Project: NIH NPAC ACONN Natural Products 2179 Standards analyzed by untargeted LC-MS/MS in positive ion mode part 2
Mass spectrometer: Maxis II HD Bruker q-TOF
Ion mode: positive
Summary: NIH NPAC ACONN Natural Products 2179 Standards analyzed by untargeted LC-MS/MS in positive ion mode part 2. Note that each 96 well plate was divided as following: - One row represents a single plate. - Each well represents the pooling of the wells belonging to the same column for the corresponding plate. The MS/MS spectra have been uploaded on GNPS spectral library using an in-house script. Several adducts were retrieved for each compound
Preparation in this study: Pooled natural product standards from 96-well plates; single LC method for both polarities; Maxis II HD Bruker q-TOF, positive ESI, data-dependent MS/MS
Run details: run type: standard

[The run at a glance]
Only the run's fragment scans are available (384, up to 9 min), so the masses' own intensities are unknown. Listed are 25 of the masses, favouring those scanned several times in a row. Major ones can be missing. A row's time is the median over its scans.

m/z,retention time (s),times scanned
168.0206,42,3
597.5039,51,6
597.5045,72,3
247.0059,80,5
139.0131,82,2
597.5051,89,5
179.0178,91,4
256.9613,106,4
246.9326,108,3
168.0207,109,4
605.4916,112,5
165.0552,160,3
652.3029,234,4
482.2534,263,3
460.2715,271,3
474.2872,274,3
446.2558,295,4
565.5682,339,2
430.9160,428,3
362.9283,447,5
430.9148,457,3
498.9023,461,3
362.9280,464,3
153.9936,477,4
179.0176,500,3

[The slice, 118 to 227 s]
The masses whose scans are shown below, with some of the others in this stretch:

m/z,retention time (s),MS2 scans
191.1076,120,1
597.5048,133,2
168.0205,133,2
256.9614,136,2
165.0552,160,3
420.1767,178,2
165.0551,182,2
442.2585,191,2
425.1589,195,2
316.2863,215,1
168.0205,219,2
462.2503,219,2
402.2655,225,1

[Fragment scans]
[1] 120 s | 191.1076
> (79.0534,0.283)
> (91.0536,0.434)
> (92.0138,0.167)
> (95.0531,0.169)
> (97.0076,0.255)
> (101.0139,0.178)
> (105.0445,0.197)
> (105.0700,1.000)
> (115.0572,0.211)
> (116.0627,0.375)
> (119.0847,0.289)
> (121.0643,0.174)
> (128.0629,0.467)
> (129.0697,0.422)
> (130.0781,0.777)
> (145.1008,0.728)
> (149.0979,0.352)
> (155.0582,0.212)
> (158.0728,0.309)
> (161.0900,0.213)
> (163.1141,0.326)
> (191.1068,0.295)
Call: Composition C12H15O2+; not identified further.
Candidates, with the chance of each:
- Ligustilide, CCCC=C1OC(=O)C2=C1CCC=C2 as [M+H]+: 47%
- CCC=Cc1oc(O)c2c1CCC=C2 as [M+H]+: 6%
- Narchinol B, CC1CC(O)C=C2C(=O)C=CC(O)C21C as [M+H-H2O]+: 4%
- other: 43%

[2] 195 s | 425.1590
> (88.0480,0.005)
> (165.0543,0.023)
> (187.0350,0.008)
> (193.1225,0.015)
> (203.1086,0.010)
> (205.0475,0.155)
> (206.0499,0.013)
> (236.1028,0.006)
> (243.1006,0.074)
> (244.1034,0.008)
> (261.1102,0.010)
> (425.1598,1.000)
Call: Likely formula C22H26O7 ([M+Na]+, ion C22H26NaO7+). Class: Azaphilones.
Candidates for C22H26O7 [M+Na]+, with the chance of each:
- Comazaphilone A, CCCC1=CC2=C(CO1)C(=O)C(C)(OC(=O)c1c(C)cc(O)cc1OC)C(O)C2: 6%
- CCCC1=CC2=C(CO1)C(=O)C(C)(OC(=O)c1c(C)cc(OC)cc1O)C(O)C2: 5%
- other: 89%

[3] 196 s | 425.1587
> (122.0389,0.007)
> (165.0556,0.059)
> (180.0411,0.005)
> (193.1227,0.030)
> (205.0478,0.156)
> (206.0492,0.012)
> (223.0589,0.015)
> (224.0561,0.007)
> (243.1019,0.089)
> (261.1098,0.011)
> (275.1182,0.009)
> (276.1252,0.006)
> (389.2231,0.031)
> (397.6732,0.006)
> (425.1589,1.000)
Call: Likely formula C22H26O7 ([M+Na]+, ion C22H26NaO7+). Class: Azaphilones.
Candidates for C22H26O7 [M+Na]+, with the chance of each:
- Comazaphilone A, CCCC1=CC2=C(CO1)C(=O)C(C)(OC(=O)c1c(C)cc(O)cc1OC)C(O)C2: 6%
- CCCC1=CC2=C(CO1)C(=O)C(C)(OC(=O)c1c(C)cc(OC)cc1O)C(O)C2: 5%
- other: 89%

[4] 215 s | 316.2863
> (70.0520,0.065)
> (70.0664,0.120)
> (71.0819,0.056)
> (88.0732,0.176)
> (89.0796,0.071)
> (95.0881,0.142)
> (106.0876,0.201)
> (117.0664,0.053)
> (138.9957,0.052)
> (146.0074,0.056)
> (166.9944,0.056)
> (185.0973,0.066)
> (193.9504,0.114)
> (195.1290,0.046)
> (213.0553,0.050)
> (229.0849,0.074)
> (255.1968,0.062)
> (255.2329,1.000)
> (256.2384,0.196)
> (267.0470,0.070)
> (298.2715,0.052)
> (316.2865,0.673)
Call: Likely formula C18H37NO3 ([M+H]+, ion C18H38NO3+).
Candidates for C18H37NO3 [M+H]+, with the chance of each:
- N,N-bis(2-hydroxyethyl)tetradecanamide, CCCCCCCCCCCCCC(=O)N(CCO)CCO: 48%
- other: 52%

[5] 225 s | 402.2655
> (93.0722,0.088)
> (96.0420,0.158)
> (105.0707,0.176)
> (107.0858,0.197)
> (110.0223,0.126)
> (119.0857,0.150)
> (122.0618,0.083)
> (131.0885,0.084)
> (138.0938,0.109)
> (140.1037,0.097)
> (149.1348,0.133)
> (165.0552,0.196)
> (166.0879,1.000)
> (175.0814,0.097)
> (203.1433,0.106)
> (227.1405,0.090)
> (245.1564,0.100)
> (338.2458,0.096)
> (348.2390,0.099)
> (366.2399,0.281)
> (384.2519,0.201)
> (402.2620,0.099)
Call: Composition C24H36NO4+; not identified further.
Candidates for C24H35NO4 [M+H]+, with the chance of each:
- Aspochalasin D, CC1=CC2C=C(C)C(C)C3C(CC(C)C)N=C(O)C23C(=O)C=CC(O)C(O)CC1: 18%
- Aspochalasin M, CC1=CC2C=C(C)C(C)C3C(CC(C)C)NC(=O)C23C(=O)CCC(O)C(=O)CC1: 11%
- Aspergillin PZ, CC1=CC2C3C(CC(=O)C24C(=O)NC(CC(C)C)C4C1C)C1OC3(C)CCC1O: 5%
- Aspochalasin P, CC1=CC2C=C(C)C(C)C3C(CC(C)C)NC(=O)C23C(=O)CCC(=O)C(O)CC1: 4%
- Aspochalasin S, CC1=CC2C=C(C)C(C)C3C(CC(C)C)NC(=O)C23C(=O)CC(O)C(=O)CCC1: 4%
- other: 58%

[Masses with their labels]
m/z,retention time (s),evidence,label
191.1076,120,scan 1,C12H15O2+
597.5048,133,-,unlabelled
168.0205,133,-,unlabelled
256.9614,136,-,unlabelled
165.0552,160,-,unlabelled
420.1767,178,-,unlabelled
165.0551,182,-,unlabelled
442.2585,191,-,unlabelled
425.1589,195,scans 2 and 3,probably C22H26O7 [M+Na]+
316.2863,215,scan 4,probably C18H37NO3 [M+H]+
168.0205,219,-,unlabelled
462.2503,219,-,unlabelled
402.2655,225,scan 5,C24H36NO4+